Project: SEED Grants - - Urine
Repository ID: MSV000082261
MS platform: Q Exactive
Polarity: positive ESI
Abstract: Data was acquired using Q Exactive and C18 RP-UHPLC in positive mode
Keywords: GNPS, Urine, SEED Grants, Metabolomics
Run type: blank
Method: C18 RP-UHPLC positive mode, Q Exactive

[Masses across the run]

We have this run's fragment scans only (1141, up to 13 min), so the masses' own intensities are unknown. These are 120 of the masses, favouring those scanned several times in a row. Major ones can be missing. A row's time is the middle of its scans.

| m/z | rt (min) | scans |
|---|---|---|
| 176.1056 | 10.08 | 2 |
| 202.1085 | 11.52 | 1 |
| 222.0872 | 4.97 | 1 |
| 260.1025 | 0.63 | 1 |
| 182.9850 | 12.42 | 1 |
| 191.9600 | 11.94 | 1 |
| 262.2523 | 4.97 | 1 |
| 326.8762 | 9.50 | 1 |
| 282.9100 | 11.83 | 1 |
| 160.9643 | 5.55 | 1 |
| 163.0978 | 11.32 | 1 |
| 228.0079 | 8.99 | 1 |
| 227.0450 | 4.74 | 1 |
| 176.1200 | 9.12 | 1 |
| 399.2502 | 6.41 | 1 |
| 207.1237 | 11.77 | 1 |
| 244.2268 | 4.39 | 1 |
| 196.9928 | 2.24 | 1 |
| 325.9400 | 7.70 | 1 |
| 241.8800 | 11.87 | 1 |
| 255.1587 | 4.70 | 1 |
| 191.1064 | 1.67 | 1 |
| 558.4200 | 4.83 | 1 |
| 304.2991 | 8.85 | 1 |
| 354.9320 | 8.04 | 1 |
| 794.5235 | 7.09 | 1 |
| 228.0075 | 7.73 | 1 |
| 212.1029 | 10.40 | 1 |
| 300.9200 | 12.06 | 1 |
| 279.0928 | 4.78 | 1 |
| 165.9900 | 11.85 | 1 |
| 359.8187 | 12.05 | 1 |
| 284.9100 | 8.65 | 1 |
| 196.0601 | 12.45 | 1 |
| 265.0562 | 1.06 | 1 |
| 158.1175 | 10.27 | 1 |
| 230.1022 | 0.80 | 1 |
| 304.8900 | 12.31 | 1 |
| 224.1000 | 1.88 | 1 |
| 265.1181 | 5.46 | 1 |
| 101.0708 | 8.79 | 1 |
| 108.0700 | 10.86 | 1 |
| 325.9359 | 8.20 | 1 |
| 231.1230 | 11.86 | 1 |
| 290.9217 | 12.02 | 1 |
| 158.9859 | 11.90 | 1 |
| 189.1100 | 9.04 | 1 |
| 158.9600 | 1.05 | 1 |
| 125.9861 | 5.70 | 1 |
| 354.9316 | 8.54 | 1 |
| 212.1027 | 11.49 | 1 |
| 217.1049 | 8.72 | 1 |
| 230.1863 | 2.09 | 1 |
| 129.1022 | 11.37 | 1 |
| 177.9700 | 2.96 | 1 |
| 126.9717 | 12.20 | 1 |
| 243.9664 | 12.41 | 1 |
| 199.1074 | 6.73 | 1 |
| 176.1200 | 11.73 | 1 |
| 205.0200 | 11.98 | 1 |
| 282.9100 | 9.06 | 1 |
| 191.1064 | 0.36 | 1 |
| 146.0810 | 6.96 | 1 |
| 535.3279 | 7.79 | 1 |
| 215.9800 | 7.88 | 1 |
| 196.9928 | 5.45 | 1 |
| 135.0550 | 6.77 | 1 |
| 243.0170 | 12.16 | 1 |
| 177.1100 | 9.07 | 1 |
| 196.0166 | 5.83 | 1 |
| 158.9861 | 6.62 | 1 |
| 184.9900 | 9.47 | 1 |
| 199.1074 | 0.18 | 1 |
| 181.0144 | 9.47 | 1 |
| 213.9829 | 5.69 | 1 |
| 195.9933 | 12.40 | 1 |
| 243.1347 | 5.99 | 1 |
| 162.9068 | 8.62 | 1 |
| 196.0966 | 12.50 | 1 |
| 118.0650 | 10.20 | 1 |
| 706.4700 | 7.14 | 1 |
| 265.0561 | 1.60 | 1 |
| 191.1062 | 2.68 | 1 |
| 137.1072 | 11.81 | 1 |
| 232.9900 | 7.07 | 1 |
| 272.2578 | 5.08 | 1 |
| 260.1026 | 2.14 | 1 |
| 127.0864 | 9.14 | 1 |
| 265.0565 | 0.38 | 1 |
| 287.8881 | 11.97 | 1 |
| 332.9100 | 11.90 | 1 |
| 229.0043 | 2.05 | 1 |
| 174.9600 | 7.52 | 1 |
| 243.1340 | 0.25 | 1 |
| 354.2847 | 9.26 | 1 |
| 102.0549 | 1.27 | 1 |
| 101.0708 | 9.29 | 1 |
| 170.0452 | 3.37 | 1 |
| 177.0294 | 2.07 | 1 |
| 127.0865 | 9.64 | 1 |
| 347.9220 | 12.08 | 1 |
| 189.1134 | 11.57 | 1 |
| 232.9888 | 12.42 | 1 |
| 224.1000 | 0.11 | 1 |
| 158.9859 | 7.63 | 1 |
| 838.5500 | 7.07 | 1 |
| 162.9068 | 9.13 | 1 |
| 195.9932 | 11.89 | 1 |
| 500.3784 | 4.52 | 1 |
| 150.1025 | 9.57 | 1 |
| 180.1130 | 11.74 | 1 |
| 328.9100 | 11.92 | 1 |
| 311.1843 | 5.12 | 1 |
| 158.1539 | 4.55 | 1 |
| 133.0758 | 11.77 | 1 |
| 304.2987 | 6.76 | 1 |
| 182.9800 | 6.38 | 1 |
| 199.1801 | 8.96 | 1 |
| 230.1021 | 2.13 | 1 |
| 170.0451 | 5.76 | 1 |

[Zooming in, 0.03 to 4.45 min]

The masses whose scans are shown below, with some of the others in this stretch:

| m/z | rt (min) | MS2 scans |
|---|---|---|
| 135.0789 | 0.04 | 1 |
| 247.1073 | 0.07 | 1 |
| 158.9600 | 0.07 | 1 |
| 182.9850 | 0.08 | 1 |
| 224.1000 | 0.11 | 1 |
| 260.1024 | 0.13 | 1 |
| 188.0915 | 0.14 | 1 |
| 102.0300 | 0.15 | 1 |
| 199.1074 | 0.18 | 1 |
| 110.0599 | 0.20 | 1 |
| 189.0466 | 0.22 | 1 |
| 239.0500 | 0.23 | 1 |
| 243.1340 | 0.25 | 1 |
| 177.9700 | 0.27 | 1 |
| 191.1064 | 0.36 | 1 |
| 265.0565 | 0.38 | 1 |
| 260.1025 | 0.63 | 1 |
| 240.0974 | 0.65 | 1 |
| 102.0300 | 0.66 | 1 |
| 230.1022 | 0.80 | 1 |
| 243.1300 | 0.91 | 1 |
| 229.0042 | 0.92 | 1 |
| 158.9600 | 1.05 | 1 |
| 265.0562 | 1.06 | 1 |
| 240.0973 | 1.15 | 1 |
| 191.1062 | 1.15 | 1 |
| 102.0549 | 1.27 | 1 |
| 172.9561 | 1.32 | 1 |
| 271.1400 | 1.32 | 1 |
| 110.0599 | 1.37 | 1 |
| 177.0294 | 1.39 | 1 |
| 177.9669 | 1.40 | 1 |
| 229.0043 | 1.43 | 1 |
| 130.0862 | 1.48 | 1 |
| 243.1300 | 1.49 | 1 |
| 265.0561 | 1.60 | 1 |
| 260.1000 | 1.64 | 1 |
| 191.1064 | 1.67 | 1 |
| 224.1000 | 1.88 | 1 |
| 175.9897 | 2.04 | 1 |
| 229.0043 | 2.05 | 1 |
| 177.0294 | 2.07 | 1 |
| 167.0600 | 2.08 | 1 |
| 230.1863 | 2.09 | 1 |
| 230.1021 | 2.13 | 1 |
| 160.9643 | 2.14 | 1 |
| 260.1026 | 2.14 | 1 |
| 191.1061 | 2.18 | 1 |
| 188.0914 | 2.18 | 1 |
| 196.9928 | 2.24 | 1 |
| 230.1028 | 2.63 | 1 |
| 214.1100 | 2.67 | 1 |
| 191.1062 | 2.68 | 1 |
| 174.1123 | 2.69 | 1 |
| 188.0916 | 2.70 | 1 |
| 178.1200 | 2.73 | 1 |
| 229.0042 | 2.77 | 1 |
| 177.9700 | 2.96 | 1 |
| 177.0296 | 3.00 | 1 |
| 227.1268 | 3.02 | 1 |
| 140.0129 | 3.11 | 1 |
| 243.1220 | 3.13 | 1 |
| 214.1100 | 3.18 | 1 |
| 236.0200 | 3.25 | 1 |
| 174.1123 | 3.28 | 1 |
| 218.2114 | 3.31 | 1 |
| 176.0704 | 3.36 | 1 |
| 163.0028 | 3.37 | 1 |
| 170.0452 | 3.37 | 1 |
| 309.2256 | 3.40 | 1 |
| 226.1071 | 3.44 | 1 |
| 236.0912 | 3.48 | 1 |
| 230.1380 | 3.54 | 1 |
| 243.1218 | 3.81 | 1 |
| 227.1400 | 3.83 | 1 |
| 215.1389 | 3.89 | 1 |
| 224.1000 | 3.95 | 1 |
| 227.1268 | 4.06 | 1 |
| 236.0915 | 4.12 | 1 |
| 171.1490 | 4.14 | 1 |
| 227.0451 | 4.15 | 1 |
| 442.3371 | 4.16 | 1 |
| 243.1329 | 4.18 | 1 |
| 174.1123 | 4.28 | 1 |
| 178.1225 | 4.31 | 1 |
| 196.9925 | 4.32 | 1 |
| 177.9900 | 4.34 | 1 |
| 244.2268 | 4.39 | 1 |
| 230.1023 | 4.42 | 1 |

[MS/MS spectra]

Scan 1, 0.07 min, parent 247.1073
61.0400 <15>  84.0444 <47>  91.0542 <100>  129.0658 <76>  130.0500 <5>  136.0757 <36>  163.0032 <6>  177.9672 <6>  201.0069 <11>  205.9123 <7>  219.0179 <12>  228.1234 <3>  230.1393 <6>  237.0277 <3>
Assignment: Formula C13H14N2O3, ion [M+H]+. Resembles Antineoplaston A10 (O=C1CCC(NC(=O)Cc2ccccc2)C(=O)N1) but not peak for peak; possibly an isomer.
Peak assignments:
  136.0757 C8H10NO+
  129.0658 C5H9N2O2+
  91.0542 C7H7+
  84.0444 C4H6NO+

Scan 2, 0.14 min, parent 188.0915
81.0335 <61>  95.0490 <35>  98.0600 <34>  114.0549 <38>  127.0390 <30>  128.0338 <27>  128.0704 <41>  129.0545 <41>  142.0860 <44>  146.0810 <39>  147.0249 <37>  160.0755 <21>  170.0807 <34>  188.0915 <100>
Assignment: Composition C8H14NO4+; not identified further.
Peak assignments:
  188.0915 C8H14NO4+ (precursor)
  170.0807 C8H12NO3+ (H2O lost)
  146.0810 C6H12NO3+ (C2H2O lost)
  142.0860 C7H12NO2+ (CH2O2 lost)
  129.0545 C6H9O3+ (C2H5NO lost)
  128.0704 C6H10NO2+ (C2H4O2 lost)
  128.0338 C5H6NO3+ (C3H8O lost)
  127.0390 C6H7O3+ (C2H7NO lost)
  114.0549 C5H8NO2+ (C3H6O2 lost)
  98.0600 C5H8NO+ (C3H6O3 lost)
  95.0490 C6H7O+ (C2H7NO3 lost)
  81.0335 C5H5O+

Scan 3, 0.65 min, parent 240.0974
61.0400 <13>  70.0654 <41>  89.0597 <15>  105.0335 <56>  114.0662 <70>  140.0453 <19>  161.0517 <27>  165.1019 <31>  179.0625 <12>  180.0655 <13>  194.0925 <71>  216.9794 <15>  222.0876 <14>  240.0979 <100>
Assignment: Tentative composition C10H14N3O4+.
Peak assignments:
  240.0979 C10H14N3O4+ (precursor)
  222.0876 C10H12N3O3+ (H2O lost)
  194.0925 C9H12N3O2+ (CH2O2 lost)
  180.0655 C9H10NO3+ (CH4N2O lost)
  165.1019 C9H13N2O+ (CHNO3 lost)
  140.0453 C5H6N3O2+
  114.0662 C4H8N3O+
  105.0335 C7H5O+
  89.0597 C4H9O2+
  70.0654 C4H8N+

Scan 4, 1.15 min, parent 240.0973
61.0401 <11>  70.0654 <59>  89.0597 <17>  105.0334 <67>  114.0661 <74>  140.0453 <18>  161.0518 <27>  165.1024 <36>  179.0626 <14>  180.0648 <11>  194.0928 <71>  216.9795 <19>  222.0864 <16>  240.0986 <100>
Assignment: Tentative composition C10H14N3O4+.
Peak assignments:
  240.0986 C10H14N3O4+ (precursor)
  222.0864 C10H12N3O3+ (H2O lost)
  194.0928 C9H12N3O2+ (CH2O2 lost)
  180.0648 C9H10NO3+ (CH4N2O lost)
  165.1024 C9H13N2O+ (CHNO3 lost)
  140.0453 C5H6N3O2+
  114.0661 C4H8N3O+
  105.0334 C7H5O+
  89.0597 C4H9O2+
  70.0654 C4H8N+

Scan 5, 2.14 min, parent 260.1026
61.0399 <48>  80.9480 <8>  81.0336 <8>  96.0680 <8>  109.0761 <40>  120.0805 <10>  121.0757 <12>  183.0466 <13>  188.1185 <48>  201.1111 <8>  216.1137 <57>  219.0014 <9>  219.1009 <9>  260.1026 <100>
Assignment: Formula C13H13N3O3 ([M+H]+), rings plus double bonds: 9. No structure assigned.
Peak assignments:
  260.1026 C13H14N3O3+ (precursor)
  219.1009 C11H13N3O2+•
  216.1137 C12H14N3O+ (CO2 lost)
  188.1185 C11H14N3+ (C2O3 lost)
  121.0757 C7H9N2+
  120.0805 C8H10N+
  109.0761 C6H9N2+
  81.0336 C5H5O+

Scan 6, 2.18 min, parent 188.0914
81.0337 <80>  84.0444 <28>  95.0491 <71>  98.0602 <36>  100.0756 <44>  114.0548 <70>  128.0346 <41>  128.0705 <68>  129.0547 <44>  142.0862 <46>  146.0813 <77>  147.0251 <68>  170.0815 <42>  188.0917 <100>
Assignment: Composition C8H14NO4+; not identified further.
Peak assignments:
  188.0917 C8H14NO4+ (precursor)
  170.0815 C8H12NO3+ (H2O lost)
  146.0813 C6H12NO3+ (C2H2O lost)
  142.0862 C7H12NO2+ (CH2O2 lost)
  129.0547 C6H9O3+ (C2H5NO lost)
  128.0705 C6H10NO2+ (C2H4O2 lost)
  128.0346 C5H6NO3+ (C3H8O lost)
  114.0548 C5H8NO2+ (C3H6O2 lost)
  100.0756 C5H10NO+ (C3H4O3 lost)
  98.0602 C5H8NO+ (C3H6O3 lost)
  95.0491 C6H7O+ (C2H7NO3 lost)
  84.0444 C4H6NO+
  81.0337 C5H5O+

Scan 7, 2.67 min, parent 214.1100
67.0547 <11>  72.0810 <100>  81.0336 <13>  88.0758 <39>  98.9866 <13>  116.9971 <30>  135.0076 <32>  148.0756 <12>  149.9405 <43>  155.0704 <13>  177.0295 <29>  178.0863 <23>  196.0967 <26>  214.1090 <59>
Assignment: Small ions: 72.0810 C4H10N+, 67.0547 C5H7+. No confident formula. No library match.

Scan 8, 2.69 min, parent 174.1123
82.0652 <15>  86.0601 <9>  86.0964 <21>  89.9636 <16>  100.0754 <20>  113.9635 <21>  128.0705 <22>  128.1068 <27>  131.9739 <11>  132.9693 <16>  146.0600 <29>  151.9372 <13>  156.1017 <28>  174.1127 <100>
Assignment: C8H16NO3+; most likely C8H15NO3 as [M+H]+. No structure assigned.
Candidates for C8H15NO3 [M+H]+, with the chance of each:
  N-acetyl-l-leucine, CC(=O)NC(CC(C)C)C(=O)O: 16%
  N-Acetyl-allo-isoleucine, CCC(C)C(NC(C)=O)C(=O)O: 4%
  N-acetyl-d-norleucine, CCCCC(NC(C)=O)C(=O)O: 4%
  other: 76%
Peak assignments:
  174.1127 C8H16NO3+ (precursor)
  156.1017 C8H14NO2+ (H2O lost)
  128.1068 C7H14NO+ (CH2O2 lost)
  128.0705 C6H10NO2+ (C2H6O lost)
  100.0754 C5H10NO+ (C3H6O2 lost)
  86.0964 C5H12N+ (C3H4O3 lost)
  86.0601 C4H8NO+ (C4H8O2 lost)
  82.0652 C5H8N+ (C3H8O3 lost)

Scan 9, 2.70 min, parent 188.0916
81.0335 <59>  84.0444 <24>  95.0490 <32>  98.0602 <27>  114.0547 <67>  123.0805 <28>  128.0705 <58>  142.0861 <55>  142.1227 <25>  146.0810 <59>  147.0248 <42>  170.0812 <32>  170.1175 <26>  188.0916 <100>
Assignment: C8H14NO4+; most likely C8H13NO4 as [M+H]+. No structure assigned.
Peak assignments:
  188.0916 C8H14NO4+ (precursor)
  170.0812 C8H12NO3+ (H2O lost)
  146.0810 C6H12NO3+ (C2H2O lost)
  142.0861 C7H12NO2+ (CH2O2 lost)
  128.0705 C6H10NO2+ (C2H4O2 lost)
  114.0547 C5H8NO2+ (C3H6O2 lost)
  98.0602 C5H8NO+ (C3H6O3 lost)
  95.0490 C6H7O+ (C2H7NO3 lost)
  84.0444 C4H6NO+
  81.0335 C5H5O+

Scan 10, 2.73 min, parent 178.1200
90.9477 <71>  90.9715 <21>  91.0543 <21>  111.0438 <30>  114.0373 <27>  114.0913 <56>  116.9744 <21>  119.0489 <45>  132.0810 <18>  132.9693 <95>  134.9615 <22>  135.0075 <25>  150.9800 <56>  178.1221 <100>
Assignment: Small ions: 132.0810 C9H10N+, 114.0913 C6H12NO+. No confident formula. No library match.

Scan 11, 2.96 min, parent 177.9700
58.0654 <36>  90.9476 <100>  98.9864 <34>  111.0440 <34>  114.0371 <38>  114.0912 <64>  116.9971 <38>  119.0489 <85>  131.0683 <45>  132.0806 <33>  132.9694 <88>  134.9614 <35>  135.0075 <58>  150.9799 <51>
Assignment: Reads as inorganic or metal-containing ion.

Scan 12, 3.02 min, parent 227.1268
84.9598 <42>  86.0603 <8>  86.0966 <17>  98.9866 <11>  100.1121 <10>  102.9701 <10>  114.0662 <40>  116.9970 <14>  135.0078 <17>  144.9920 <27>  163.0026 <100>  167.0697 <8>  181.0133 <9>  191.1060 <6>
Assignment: Small ions: 114.0662 C4H8N3O+, 86.0966 C5H12N+. Commonly read as 86.0966 (leucine or isoleucine immonium), though other structures fit. No confident formula. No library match.

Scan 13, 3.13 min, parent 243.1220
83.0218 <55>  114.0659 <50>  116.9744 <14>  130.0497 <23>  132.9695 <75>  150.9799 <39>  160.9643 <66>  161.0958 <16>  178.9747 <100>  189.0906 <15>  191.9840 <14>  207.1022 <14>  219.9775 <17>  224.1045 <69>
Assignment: Composition C12H19O5+; not identified further. This scan alone may not settle the call. Much of the strong signal is not assigned to this ion.

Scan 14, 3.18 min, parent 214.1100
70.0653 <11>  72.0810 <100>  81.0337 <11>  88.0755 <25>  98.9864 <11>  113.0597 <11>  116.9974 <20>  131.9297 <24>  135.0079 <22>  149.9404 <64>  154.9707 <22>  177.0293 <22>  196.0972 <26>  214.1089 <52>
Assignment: Small ions: 72.0810 C4H10N+, 70.0653 C4H8N+. No confident formula. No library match.

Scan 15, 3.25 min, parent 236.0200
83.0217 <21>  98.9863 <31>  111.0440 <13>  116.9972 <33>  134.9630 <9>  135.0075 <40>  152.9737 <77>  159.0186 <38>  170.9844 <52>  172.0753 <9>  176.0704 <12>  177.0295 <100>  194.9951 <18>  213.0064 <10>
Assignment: No confident formula. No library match.

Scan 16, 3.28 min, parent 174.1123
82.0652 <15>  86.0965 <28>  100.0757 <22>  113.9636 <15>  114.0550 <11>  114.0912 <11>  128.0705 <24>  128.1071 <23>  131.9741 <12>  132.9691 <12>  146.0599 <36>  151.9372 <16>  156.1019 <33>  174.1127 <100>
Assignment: C8H16NO3+; most likely C8H15NO3 as [M+H]+. No structure assigned.
Candidates for C8H15NO3 [M+H]+, with the chance of each:
  N-acetyl-l-leucine, CC(=O)NC(CC(C)C)C(=O)O: 16%
  N-Acetyl-allo-isoleucine, CCC(C)C(NC(C)=O)C(=O)O: 4%
  N-acetyl-d-norleucine, CCCCC(NC(C)=O)C(=O)O: 4%
  other: 76%
Peak assignments:
  174.1127 C8H16NO3+ (precursor)
  156.1019 C8H14NO2+ (H2O lost)
  128.1071 C7H14NO+ (CH2O2 lost)
  128.0705 C6H10NO2+ (C2H6O lost)
  114.0912 C6H12NO+ (C2H4O2 lost)
  114.0550 C5H8NO2+ (C3H8O lost)
  100.0757 C5H10NO+ (C3H6O2 lost)
  86.0965 C5H12N+ (C3H4O3 lost)
  82.0652 C5H8N+ (C3H8O3 lost)

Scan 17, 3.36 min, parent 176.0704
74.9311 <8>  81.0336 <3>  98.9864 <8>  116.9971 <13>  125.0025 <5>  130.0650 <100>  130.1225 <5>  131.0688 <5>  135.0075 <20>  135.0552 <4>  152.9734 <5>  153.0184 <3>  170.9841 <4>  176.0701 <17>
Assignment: C10H10NO2+; most likely C10H9NO2 as [M+H]+. No structure assigned.
Candidates for C10H9NO2 [M+H]+, with the chance of each:
  Indole-3-acetic acid, O=C(O)Cc1c[nH]c2ccccc12: 28%
  other: 72%
Peak assignments:
  176.0701 C10H10NO2+ (precursor)
  130.0650 C9H8N+ (CH2O2 lost)

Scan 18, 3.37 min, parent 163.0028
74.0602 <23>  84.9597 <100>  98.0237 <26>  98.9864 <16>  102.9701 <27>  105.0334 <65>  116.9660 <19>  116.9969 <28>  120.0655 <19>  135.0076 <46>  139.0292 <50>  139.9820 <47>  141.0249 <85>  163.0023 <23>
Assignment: Reads as inorganic or metal-containing ion. This scan alone may not settle the call.

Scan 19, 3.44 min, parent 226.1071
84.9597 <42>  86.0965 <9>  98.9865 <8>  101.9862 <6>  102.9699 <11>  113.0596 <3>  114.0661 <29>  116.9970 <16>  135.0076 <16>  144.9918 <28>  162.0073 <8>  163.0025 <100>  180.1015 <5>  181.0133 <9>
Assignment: Tentative composition C11H16NO4+. Much of the strong signal is not assigned to this ion.

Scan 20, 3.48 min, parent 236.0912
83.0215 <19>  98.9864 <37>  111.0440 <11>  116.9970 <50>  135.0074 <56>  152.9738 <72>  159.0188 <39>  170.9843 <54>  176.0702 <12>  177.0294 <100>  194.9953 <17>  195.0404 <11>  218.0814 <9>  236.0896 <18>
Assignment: Reads as calcium adduct ion (CaC6H18N3O4+).

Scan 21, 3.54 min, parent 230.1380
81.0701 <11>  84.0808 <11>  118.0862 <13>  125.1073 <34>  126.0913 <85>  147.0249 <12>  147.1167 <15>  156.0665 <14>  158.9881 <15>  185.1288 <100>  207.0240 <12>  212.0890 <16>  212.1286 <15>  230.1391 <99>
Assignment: Mass differences fit H2O to 212.1286, C6H10O4 to 84.0808. Small ions: 126.0913 C7H12NO+, 125.1073 C7H13N2+, 118.0862 C5H12NO2+, 84.0808 C5H10N+, 81.0701 C6H9+. No confident formula. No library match.

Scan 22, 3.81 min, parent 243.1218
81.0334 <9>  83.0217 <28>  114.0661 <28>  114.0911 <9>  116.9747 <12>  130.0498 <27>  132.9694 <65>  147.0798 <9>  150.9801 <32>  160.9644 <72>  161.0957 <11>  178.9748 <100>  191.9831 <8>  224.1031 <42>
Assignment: Small ions: 114.0661 C4H8N3O+, 81.0334 C5H5O+. No confident formula. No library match.

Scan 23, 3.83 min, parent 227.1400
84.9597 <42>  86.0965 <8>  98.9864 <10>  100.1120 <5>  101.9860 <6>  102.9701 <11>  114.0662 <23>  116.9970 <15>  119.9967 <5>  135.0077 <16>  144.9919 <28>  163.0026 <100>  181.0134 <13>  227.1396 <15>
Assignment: Tentative composition C14H20NaO+. Another ion of the same compound would help confirm this. Much of the strong signal is not assigned to this ion.

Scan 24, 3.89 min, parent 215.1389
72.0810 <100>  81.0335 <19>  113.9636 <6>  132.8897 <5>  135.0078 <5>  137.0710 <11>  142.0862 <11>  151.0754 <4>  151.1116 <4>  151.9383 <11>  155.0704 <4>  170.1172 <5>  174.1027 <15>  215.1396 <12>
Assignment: Tentative composition C10H19N2O3+.
Peak assignments:
  215.1396 C10H19N2O3+ (precursor)
  170.1172 C9H16NO2+ (CH3NO lost)
  151.0754 C9H11O2+
  142.0862 C7H12NO2+ (C3H7NO lost)
  137.0710 C7H9N2O+
  81.0335 C5H5O+
  72.0810 C4H10N+

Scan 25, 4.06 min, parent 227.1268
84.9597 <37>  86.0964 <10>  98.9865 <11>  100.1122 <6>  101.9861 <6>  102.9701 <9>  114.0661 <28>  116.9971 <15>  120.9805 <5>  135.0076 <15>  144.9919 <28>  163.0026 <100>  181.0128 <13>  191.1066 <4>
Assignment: Tentative composition C12H19O4+. May be an in-source fragment. Much of the strong signal is not assigned to this ion.

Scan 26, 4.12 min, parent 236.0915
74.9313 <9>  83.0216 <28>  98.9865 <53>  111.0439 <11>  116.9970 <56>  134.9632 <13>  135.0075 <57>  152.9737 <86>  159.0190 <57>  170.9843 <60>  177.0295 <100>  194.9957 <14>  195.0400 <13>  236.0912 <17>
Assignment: Reads as calcium adduct ion (CaC6H18N3O4+).

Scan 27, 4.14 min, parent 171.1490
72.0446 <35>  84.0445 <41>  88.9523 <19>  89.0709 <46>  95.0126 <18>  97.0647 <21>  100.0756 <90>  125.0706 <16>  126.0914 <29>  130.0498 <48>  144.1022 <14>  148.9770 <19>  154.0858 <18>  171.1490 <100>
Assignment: C9H19N2O+; most likely C9H18N2O as [M+H]+. No structure assigned.
Candidates for C9H18N2O [M+H]+, with the chance of each:
  3-Cyclohexyl-1,1-dimethylurea, CN(C)C(=O)NC1CCCCC1: 12%
  other: 88%
Peak assignments:
  171.1490 C9H19N2O+ (precursor)
  126.0914 C7H12NO+ (C2H7N lost)
  100.0756 C5H10NO+ (C4H9N lost)
  97.0647 C6H9O+ (C3H10N2 lost)
  89.0709 C3H9N2O+ (C6H10 lost)
  84.0445 C4H6NO+ (C5H13N lost)
  72.0446 C3H6NO+ (C6H13N lost)

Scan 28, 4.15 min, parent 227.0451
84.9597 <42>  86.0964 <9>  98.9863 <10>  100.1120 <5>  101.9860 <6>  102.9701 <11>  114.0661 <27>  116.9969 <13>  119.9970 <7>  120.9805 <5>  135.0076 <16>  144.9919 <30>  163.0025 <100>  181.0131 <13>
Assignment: No confident formula. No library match.

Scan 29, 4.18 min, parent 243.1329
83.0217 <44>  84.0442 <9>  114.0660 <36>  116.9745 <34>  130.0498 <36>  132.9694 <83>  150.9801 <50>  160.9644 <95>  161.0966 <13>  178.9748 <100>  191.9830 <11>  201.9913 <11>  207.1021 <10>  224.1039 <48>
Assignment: Small ions: 130.0498 C5H8NO3+, 84.0442 C4H6NO+. No confident formula. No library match.

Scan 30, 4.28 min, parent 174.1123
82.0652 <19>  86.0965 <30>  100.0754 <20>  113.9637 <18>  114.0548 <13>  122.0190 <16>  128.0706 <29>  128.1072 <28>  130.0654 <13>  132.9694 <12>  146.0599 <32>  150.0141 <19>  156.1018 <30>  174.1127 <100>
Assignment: C8H16NO3+; most likely C8H15NO3 as [M+H]+. No structure assigned.
Candidates for C8H15NO3 [M+H]+, with the chance of each:
  N-acetyl-l-leucine, CC(=O)NC(CC(C)C)C(=O)O: 15%
  N-Acetyl-allo-isoleucine, CCC(C)C(NC(C)=O)C(=O)O: 4%
  N-acetyl-d-norleucine, CCCCC(NC(C)=O)C(=O)O: 4%
  other: 77%
Peak assignments:
  174.1127 C8H16NO3+ (precursor)
  156.1018 C8H14NO2+ (H2O lost)
  128.1072 C7H14NO+ (CH2O2 lost)
  128.0706 C6H10NO2+ (C2H6O lost)
  114.0548 C5H8NO2+ (C3H8O lost)
  100.0754 C5H10NO+ (C3H6O2 lost)
  86.0965 C5H12N+ (C3H4O3 lost)
  82.0652 C5H8N+ (C3H8O3 lost)

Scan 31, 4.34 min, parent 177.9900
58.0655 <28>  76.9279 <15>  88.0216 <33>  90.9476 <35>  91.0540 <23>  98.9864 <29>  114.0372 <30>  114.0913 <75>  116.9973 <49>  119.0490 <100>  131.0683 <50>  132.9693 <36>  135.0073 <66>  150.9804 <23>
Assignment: Mass differences fit HCN to 150.9804, CH3NO to 132.9693. No confident formula. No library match.

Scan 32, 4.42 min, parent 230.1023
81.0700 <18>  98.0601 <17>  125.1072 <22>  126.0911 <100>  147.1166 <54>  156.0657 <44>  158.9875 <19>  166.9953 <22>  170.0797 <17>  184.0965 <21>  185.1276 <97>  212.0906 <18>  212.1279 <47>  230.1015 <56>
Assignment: Tentative composition C10H16NO5+. This spectrum alone may not be enough to confirm it.

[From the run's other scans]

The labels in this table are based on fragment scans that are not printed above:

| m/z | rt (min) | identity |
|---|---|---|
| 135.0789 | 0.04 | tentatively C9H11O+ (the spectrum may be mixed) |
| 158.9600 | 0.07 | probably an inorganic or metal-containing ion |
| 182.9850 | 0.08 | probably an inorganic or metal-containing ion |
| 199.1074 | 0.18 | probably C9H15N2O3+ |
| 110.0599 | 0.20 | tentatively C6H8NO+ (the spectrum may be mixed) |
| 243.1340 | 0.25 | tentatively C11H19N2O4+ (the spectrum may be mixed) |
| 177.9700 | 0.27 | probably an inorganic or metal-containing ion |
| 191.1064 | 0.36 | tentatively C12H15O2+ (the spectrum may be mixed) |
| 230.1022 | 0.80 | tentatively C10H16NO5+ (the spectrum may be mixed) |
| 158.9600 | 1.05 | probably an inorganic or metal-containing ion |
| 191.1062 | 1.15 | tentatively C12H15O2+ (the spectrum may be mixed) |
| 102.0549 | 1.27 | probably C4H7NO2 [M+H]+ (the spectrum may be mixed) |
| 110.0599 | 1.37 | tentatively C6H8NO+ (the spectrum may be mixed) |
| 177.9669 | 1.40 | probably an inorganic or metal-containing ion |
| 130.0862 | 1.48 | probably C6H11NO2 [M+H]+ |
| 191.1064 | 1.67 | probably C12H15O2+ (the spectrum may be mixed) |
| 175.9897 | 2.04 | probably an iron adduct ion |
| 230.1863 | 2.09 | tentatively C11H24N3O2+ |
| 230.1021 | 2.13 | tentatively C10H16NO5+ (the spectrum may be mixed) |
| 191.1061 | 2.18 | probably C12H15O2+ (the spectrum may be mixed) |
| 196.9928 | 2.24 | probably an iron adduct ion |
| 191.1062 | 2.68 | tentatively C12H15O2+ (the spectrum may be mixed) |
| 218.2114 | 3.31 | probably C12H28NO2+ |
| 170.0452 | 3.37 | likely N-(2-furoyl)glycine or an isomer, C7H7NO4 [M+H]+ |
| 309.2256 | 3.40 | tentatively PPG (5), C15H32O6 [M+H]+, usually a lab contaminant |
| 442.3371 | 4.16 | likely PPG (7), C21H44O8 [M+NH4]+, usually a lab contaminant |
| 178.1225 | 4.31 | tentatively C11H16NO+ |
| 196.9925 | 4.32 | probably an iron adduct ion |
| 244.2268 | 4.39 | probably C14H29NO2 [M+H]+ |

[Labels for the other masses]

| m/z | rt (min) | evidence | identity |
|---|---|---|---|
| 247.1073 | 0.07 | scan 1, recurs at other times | tentatively Antineoplaston A10 or an isomer, C13H14N2O3 [M+H]+ (perhaps background, or a peak's tail) |
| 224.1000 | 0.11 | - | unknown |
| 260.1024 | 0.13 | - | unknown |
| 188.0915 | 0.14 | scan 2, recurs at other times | C8H14NO4+ (perhaps background, or a peak's tail) |
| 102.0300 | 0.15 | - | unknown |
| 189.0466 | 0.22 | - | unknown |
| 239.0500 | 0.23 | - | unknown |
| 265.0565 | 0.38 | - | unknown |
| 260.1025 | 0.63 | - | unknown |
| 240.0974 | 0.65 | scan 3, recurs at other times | tentatively C10H14N3O4+ (perhaps background, or a peak's tail) |
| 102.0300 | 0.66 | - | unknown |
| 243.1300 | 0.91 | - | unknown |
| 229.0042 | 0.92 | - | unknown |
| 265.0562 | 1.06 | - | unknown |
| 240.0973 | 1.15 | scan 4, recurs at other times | tentatively C10H14N3O4+ (perhaps background, or a peak's tail) |
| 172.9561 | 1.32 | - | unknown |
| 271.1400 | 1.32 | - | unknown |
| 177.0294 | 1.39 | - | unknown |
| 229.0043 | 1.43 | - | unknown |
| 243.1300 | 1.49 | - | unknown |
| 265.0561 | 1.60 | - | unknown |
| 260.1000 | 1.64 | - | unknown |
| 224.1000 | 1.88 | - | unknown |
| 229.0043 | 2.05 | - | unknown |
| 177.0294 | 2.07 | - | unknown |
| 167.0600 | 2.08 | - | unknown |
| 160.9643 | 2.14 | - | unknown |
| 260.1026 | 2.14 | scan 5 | probably C13H13N3O3 [M+H]+ |
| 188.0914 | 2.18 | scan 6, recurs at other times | C8H14NO4+ (perhaps background, or a peak's tail) |
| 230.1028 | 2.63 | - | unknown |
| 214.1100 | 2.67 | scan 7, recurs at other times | unknown (perhaps background, or a peak's tail) |
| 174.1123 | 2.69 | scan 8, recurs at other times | probably C8H15NO3 [M+H]+ (perhaps background, or a peak's tail) |
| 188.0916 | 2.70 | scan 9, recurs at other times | probably C8H13NO4 [M+H]+ (perhaps background, or a peak's tail) |
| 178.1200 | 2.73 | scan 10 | unknown |
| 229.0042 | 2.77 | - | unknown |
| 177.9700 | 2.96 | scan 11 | probably an inorganic or metal-containing ion |
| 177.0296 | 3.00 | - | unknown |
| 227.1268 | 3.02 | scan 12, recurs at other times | unknown (perhaps background, or a peak's tail) |
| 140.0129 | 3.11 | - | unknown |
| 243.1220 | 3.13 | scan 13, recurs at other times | probably C12H19O5+ (the spectrum may be mixed) (perhaps background, or a peak's tail) |
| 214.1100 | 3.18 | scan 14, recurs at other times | unknown (perhaps background, or a peak's tail) |
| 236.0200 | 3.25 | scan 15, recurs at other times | unknown (perhaps background, or a peak's tail) |
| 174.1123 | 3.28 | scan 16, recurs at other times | probably C8H15NO3 [M+H]+ (perhaps background, or a peak's tail) |
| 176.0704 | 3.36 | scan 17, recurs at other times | probably C10H9NO2 [M+H]+ (perhaps background, or a peak's tail) |
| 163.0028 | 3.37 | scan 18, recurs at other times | probably an inorganic or metal-containing ion (perhaps background, or a peak's tail) |
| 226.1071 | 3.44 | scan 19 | tentatively C11H16NO4+ (the spectrum may be mixed) |
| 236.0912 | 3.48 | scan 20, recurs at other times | probably a calcium adduct ion (perhaps background, or a peak's tail) |
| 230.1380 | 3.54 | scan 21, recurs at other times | unknown (perhaps background, or a peak's tail) |
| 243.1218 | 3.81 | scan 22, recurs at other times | unknown (perhaps background, or a peak's tail) |
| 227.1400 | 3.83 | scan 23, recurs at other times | tentatively C14H20NaO+ (the spectrum may be mixed) (perhaps background, or a peak's tail) |
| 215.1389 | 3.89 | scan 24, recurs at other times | tentatively C10H19N2O3+ (perhaps background, or a peak's tail) |
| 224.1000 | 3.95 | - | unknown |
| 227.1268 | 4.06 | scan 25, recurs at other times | tentatively C12H19O4+ (the spectrum may be mixed) (perhaps background, or a peak's tail) |
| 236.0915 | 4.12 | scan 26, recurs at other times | probably a calcium adduct ion (perhaps background, or a peak's tail) |
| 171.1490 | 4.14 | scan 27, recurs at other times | probably C9H18N2O [M+H]+ (perhaps background, or a peak's tail) |
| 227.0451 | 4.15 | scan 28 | unknown |
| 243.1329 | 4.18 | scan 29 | unknown |
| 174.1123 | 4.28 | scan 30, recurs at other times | probably C8H15NO3 [M+H]+ (perhaps background, or a peak's tail) |
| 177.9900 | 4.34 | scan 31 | unknown |
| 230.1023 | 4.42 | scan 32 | tentatively C10H16NO5+ |